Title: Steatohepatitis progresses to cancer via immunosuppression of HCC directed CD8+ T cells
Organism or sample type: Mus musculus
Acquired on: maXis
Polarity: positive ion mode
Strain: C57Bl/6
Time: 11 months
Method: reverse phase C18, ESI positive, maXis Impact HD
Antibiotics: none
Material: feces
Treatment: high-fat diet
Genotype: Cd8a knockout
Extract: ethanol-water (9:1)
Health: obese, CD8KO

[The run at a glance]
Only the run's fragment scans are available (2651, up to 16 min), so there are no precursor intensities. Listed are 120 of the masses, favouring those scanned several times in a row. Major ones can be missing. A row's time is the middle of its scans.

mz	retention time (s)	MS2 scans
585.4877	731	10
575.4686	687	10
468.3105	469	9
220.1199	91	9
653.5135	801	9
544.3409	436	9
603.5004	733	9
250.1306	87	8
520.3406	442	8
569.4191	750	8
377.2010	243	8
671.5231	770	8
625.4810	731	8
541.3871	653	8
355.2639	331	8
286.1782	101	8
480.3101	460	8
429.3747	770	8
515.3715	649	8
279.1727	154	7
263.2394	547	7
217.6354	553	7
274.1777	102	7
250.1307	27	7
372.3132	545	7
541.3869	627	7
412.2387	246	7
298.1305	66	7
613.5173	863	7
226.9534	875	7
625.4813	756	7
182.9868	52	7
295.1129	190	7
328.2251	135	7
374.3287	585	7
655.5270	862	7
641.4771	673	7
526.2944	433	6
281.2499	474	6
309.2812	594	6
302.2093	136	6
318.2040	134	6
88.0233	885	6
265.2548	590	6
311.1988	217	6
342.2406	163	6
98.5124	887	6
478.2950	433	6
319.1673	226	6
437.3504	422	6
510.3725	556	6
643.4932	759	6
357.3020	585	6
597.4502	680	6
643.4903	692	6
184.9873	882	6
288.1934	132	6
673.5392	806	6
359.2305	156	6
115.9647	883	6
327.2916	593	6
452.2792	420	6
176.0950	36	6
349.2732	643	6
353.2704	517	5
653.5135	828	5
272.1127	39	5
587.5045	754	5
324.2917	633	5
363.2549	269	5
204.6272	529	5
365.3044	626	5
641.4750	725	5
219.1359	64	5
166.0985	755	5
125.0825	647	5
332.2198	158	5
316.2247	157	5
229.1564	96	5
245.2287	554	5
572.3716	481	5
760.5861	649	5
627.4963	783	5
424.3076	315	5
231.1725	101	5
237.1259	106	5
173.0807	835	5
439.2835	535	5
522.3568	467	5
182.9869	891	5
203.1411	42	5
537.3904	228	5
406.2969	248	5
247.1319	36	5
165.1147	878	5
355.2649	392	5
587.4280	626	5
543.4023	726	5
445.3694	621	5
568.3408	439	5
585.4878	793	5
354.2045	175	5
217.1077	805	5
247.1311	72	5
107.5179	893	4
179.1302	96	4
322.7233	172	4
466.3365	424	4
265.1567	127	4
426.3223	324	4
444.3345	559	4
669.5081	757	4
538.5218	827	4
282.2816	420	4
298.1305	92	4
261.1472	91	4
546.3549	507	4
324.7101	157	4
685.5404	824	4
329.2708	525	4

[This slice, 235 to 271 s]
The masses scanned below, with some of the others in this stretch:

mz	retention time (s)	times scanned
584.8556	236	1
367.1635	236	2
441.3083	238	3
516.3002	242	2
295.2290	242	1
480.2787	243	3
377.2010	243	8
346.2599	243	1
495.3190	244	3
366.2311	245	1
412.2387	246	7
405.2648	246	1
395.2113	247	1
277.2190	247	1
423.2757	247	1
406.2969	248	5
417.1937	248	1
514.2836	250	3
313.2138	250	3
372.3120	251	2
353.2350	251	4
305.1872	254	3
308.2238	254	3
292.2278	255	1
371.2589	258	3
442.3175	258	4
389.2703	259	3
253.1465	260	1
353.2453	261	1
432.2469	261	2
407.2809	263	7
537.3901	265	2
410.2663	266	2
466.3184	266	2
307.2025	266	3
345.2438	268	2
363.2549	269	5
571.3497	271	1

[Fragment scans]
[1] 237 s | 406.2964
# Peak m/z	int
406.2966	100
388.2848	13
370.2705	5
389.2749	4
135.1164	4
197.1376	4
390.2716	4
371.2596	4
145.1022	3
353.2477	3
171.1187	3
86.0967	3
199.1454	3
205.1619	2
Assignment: Ion formula probably C24H40NO4+. Confidence 0.83.
Peaks: 86.0967: C5H12N+; 135.1164: C10H15+; 145.1022: C11H13+; 171.1187: C13H15+; 205.1619: C14H21O+; 353.2477: C24H33O2+; 371.2596: C24H35O3+; 388.2848: C24H38NO3+; 389.2749: C24H37O4+; 406.2966: precursor

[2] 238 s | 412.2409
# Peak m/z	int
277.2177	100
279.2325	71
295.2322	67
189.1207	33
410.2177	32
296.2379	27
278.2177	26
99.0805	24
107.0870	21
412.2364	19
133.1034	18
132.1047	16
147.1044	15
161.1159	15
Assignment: Fragments with one fitting formula: 107.0870 C8H11+. No confident formula. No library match.

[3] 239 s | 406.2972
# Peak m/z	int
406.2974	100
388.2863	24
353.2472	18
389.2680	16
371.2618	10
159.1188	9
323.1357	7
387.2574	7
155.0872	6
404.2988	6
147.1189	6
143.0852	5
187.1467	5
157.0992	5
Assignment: Composition C24H40NO4+; not identified further.

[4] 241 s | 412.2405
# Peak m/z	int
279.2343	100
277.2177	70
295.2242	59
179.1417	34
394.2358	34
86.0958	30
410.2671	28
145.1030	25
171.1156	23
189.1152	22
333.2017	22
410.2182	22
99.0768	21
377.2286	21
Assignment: Fragments with one fitting formula: 145.1030 C11H13+, 86.0958 C5H12N+. Commonly read as 86.0958 (leucine or isoleucine immonium), though other structures fit. No confident formula. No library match.

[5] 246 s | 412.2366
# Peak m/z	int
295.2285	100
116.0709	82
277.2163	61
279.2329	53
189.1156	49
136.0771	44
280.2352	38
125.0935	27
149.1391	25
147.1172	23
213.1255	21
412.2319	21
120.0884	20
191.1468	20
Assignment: Fragments with one fitting formula: 116.0709 C5H10NO2+. No confident formula. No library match.

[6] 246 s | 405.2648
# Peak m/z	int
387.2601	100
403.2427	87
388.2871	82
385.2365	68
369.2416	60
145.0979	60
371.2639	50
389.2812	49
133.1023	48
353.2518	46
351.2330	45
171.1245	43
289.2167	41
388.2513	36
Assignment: Ion formula probably C24H37O5+. Some main peaks are unassigned, so the spectrum may be mixed.

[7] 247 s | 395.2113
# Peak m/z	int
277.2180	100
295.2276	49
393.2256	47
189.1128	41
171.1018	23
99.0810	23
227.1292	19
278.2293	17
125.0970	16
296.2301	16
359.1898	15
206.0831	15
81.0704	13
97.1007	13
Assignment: Precursor loses 2 H2O to 359.1898. Fragments with one fitting formula: 97.1007 C7H13+, 81.0704 C6H9+. No confident formula. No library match.

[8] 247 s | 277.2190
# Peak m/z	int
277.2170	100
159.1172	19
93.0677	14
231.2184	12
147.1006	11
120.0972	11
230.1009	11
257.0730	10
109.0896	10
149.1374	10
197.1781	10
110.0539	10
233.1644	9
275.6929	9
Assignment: Ion formula probably C18H29O2+. A better scan would help confirm this.

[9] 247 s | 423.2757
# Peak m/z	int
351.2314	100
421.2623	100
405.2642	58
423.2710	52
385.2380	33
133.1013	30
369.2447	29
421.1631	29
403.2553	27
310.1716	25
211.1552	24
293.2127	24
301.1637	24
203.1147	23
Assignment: Precursor loses H2O to 405.2642, 3 H2O to 369.2447. No confident formula. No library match.

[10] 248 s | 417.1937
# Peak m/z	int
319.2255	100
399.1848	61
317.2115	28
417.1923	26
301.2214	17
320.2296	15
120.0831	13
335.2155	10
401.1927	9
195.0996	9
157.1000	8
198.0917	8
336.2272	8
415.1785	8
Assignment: Ion formula probably C20H33O7S+. A better scan would help confirm this.

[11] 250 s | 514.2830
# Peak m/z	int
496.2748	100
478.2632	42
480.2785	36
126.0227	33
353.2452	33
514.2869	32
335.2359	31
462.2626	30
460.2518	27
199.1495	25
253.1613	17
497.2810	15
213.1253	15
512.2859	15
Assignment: Ion formula probably C26H44NO7S+. Confidence 0.57. Likely class: Steroids and steroid derivatives.
Peaks: 126.0227: C2H8NO3S+; 199.1495: C15H19+; 253.1613: C18H21O+; 478.2632: C26H40NO5S+; 496.2748: C26H42NO6S+; 514.2869: precursor
Chance of each structure for C26H43NO7S [M+H]+: 0.21 7-oxo-taurodeoxycholate, CC(CCC(=O)NCCS(=O)(=O)O)C1CCC2C3C(=O)CC4CC(O)CCC4(C)C3CC(O)C12C; 0.79 something else

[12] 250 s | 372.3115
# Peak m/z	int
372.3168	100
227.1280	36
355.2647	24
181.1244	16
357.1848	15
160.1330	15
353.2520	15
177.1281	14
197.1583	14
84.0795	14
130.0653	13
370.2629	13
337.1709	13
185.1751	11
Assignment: Ion formula probably C21H42NO4+. The call may need more than this one scan.

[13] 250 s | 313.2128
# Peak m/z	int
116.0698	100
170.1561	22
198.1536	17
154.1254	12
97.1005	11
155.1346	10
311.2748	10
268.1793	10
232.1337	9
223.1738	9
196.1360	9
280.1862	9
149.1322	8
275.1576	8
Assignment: Composition C16H29N2O4+; not identified further. A better scan would help confirm this.

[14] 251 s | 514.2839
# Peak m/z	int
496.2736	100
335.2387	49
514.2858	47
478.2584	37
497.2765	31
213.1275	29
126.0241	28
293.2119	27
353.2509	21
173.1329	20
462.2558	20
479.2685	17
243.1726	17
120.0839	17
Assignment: Ion formula probably C26H44NO7S+. Confidence 0.59. Likely class: Steroids and steroid derivatives.
Peaks: 120.0839: C5H14NS+; 126.0241: C2H8NO3S+; 173.1329: C13H17+; 213.1275: C15H17O+; 293.2119: C18H29O3+; 335.2387: C24H31O+; 462.2558: C22H40NO7S+; 496.2736: C26H42NO6S+; 514.2858: precursor
Chance of each structure for C26H43NO7S [M+H]+: 0.21 7-oxo-taurodeoxycholate, CC(CCC(=O)NCCS(=O)(=O)O)C1CCC2C3C(=O)CC4CC(O)CCC4(C)C3CC(O)C12C; 0.79 something else

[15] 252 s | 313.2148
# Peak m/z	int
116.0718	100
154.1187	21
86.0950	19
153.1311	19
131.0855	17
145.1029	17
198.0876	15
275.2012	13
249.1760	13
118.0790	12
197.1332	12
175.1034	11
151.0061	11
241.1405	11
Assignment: Likely formula C16H28N2O4 ([M+H]+, ion C16H29N2O4+). A better scan would help confirm this. Confidence 0.72.
Peaks: 116.0718: C5H10NO2+; 131.0855: C10H11+; 145.1029: C11H13+; 197.1332: C15H17+

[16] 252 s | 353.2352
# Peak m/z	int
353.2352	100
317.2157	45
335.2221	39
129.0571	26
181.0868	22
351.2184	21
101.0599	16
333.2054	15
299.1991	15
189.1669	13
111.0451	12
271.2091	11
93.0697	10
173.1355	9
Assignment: Likely formula C20H32O5 ([M+H]+, ion C20H33O5+). Confidence 0.71.
Peaks: 93.0697: C7H9+; 101.0599: C5H9O2+; 111.0451: C6H7O2+; 181.0868: C10H13O3+; 271.2091: C19H27O+; 317.2157: C20H29O3+; 335.2221: C20H31O4+; 353.2352: precursor

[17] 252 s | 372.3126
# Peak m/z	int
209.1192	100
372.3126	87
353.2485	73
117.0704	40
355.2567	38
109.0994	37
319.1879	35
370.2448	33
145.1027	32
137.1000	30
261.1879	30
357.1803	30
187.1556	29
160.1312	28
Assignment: Fragments with one fitting formula: 145.1027 C11H13+. No confident formula. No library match.

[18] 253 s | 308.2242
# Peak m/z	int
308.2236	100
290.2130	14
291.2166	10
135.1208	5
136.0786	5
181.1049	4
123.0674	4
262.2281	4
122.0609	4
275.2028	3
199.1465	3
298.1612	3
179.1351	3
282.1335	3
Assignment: Ion formula probably C18H30NO3+.

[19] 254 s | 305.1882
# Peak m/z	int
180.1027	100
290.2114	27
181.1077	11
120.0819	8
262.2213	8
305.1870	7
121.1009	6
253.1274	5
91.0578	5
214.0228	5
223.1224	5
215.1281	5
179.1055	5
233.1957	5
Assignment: Likely formula C17H24N2O3 ([M+H]+, ion C17H25N2O3+). A better scan would help confirm this. Confidence 0.80.
Peaks: 120.0819: C8H10N+; 121.1009: C9H13+; 180.1027: C10H14NO2+; 305.1870: precursor

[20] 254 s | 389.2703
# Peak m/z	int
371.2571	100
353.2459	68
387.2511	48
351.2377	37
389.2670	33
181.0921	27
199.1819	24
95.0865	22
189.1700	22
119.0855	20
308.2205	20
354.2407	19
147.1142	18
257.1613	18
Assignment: Ion formula probably C24H37O4+.

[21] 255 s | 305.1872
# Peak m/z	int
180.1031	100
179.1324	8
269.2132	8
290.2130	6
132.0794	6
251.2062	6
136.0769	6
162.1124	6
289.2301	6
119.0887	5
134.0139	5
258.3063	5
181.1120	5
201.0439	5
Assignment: Likely formula C17H24N2O3 ([M+H]+, ion C17H25N2O3+). A better scan would help confirm this. Confidence 0.79.
Peaks: 136.0769: C8H10NO+; 162.1124: C7H16NO3+; 180.1031: C10H14NO2+

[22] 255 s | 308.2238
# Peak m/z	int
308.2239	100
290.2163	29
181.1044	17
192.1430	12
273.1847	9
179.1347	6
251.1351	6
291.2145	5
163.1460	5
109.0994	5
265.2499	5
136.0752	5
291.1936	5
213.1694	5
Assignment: Ion formula probably C18H30NO3+.

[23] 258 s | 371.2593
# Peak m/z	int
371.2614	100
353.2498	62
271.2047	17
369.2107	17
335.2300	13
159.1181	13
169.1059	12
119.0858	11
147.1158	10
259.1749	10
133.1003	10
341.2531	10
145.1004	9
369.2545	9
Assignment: Ion formula probably C24H35O3+. Possibly formed in the source.

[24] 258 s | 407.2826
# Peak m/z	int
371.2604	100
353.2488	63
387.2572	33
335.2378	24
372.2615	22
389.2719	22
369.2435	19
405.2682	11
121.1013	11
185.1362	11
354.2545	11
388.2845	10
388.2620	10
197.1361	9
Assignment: Tentatively 3-Dehydrocholic acid, CC(CCC(=O)O)C1CCC2C3C(O)CC4CC(=O)CCC4(C)C3CC(O)C12C or a related isomer (C24H38O5, [M+H]+). Confidence 0.51. Likely class: Steroids and steroid derivatives.
Peaks: 121.1013: C9H13+; 335.2378: C24H31O+; 353.2488: C24H33O2+; 371.2604: C24H35O3+; 389.2719: C24H37O4+
Chance of each structure for C24H38O5 [M+H]+: 0.12 3-Dehydrocholic acid, CC(CCC(=O)O)C1CCC2C3C(O)CC4CC(=O)CCC4(C)C3CC(O)C12C; 0.88 something else

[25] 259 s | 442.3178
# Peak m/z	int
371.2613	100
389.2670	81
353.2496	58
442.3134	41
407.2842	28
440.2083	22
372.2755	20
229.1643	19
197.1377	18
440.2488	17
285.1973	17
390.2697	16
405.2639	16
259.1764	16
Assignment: Ion formula probably C24H44NO6+.

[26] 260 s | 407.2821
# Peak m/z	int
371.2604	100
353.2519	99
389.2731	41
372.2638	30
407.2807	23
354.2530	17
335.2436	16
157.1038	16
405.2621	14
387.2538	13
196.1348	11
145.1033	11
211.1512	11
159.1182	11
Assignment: Tentatively 3-Dehydrocholic acid, CC(CCC(=O)O)C1CCC2C3C(O)CC4CC(=O)CCC4(C)C3CC(O)C12C or a related isomer (C24H38O5, [M+H]+). Confidence 0.53. Likely class: Steroids and steroid derivatives.
Peaks: 145.1033: C11H13+; 159.1182: C12H15+; 211.1512: C16H19+; 353.2519: C24H33O2+; 371.2604: C24H35O3+; 389.2731: C24H37O4+; 407.2807: precursor
Chance of each structure for C24H38O5 [M+H]+: 0.12 3-Dehydrocholic acid, CC(CCC(=O)O)C1CCC2C3C(O)CC4CC(=O)CCC4(C)C3CC(O)C12C; 0.88 something else

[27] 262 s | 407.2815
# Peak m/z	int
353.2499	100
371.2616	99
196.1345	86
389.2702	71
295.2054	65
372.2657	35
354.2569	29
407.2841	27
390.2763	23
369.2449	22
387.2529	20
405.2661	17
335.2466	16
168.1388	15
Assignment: Tentatively 7-Ketodeoxycholic acid, CC(CCC(=O)O)C1CCC2C3C(=O)CC4CC(O)CCC4(C)C3CC(O)C12C or a related isomer (C24H38O5, [M+H]+). Confidence 0.51. Likely class: Steroids and steroid derivatives.
Peaks: 295.2054: C21H27O+; 353.2499: C24H33O2+; 371.2616: C24H35O3+; 389.2702: C24H37O4+; 407.2841: precursor

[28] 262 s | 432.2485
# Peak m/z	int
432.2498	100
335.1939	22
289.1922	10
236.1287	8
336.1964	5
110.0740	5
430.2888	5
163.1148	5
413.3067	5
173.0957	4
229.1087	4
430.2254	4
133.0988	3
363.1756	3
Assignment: Ion formula probably C21H35N3NaO5+. A better scan would help confirm this. Confidence 0.78.
Peaks: 229.1087: C11H17O5+; 335.1939: C16H28N2NaO4+; 432.2498: precursor

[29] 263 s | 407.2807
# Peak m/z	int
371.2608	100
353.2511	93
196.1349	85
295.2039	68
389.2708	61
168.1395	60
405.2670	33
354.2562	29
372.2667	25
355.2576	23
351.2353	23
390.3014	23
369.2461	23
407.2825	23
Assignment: Likely formula C24H38O5 ([M+H]+, ion C24H39O5+).

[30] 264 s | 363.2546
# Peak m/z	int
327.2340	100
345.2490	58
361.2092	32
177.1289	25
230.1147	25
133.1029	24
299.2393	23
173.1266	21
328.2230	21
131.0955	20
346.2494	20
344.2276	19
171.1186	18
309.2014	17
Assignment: Composition C22H35O4+; not identified further.

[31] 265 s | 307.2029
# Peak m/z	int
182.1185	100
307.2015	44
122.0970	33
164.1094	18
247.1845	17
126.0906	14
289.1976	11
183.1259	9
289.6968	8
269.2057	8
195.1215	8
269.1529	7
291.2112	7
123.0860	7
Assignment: Likely formula C17H26N2O3 ([M+H]+, ion C17H27N2O3+). A better scan would help confirm this. Confidence 0.75.
Peaks: 122.0970: C8H12N+; 164.1094: C10H14NO+; 182.1185: C10H16NO2+; 307.2015: precursor

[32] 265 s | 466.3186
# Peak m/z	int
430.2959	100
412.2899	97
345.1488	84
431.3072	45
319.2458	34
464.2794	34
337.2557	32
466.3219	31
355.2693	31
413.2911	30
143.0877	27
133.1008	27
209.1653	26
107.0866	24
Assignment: Composition C26H44NO6+; not identified further.

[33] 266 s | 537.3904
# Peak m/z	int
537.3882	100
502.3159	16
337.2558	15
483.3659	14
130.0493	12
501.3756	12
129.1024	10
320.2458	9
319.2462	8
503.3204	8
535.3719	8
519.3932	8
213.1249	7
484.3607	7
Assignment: Composition C30H53N2O6+; not identified further. A better scan would help confirm this.

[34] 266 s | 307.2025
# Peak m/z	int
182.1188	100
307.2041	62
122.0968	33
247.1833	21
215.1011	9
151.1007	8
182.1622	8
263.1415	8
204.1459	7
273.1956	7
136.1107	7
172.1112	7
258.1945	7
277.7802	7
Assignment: Likely formula C17H26N2O3 ([M+H]+, ion C17H27N2O3+). A better scan would help confirm this. Confidence 0.75.
Peaks: 122.0968: C8H12N+; 182.1188: C10H16NO2+; 247.1833: C15H23N2O+; 263.1415: C14H19N2O3+; 307.2041: precursor

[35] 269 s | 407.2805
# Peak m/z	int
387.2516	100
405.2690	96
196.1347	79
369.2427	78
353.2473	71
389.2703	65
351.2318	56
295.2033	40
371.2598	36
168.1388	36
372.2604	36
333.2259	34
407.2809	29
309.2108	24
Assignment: Precursor loses H2O to 389.2703, 2 H2O to 371.2598, 3 H2O to 353.2473. No confident formula. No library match.

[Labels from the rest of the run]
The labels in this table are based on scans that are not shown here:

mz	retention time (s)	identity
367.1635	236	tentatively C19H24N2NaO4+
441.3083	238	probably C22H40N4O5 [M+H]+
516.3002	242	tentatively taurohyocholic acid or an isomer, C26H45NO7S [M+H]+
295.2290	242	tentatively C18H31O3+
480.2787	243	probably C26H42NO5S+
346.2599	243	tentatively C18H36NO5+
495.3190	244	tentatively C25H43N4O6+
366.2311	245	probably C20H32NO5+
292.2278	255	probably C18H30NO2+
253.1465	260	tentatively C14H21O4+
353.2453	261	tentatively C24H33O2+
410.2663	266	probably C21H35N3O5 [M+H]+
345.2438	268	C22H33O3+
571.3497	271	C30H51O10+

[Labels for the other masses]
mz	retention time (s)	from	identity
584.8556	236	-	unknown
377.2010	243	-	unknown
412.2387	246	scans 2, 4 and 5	unknown
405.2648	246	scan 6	tentatively C24H37O5+ (the spectrum may be mixed)
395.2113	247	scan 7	unknown
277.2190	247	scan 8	tentatively C18H29O2+
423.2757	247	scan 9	unknown
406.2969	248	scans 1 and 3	tentatively C24H40NO4+
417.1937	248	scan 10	tentatively C20H33O7S+
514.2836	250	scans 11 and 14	tentatively C26H44NO7S+
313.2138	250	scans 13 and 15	probably C16H28N2O4 [M+H]+
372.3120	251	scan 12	tentatively C21H42NO4+
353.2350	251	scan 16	probably C20H32O5 [M+H]+
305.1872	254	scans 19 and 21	probably C17H24N2O3 [M+H]+
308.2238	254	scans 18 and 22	tentatively C18H30NO3+
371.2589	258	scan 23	tentatively C24H35O3+
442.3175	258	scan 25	tentatively C24H44NO6+
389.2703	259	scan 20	tentatively C24H37O4+
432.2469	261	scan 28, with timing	probably [M+Na]+ of the molecule that gives 410.2663 (C21H35N3O5)
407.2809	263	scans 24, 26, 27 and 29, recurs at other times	tentatively 3-Dehydrocholic acid or an isomer, C24H38O5 [M+H]+ (perhaps background, or a peak's tail)
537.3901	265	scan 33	probably C30H53N2O6+
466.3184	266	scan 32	probably C26H44NO6+
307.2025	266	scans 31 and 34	probably C17H26N2O3 [M+H]+
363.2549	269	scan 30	probably C22H35O4+

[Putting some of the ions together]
- At 266 s, 2 masses probably come from one molecule, C21H35N3O5: 410.2663 [M+H]+ and 432.2469 [M+Na]+.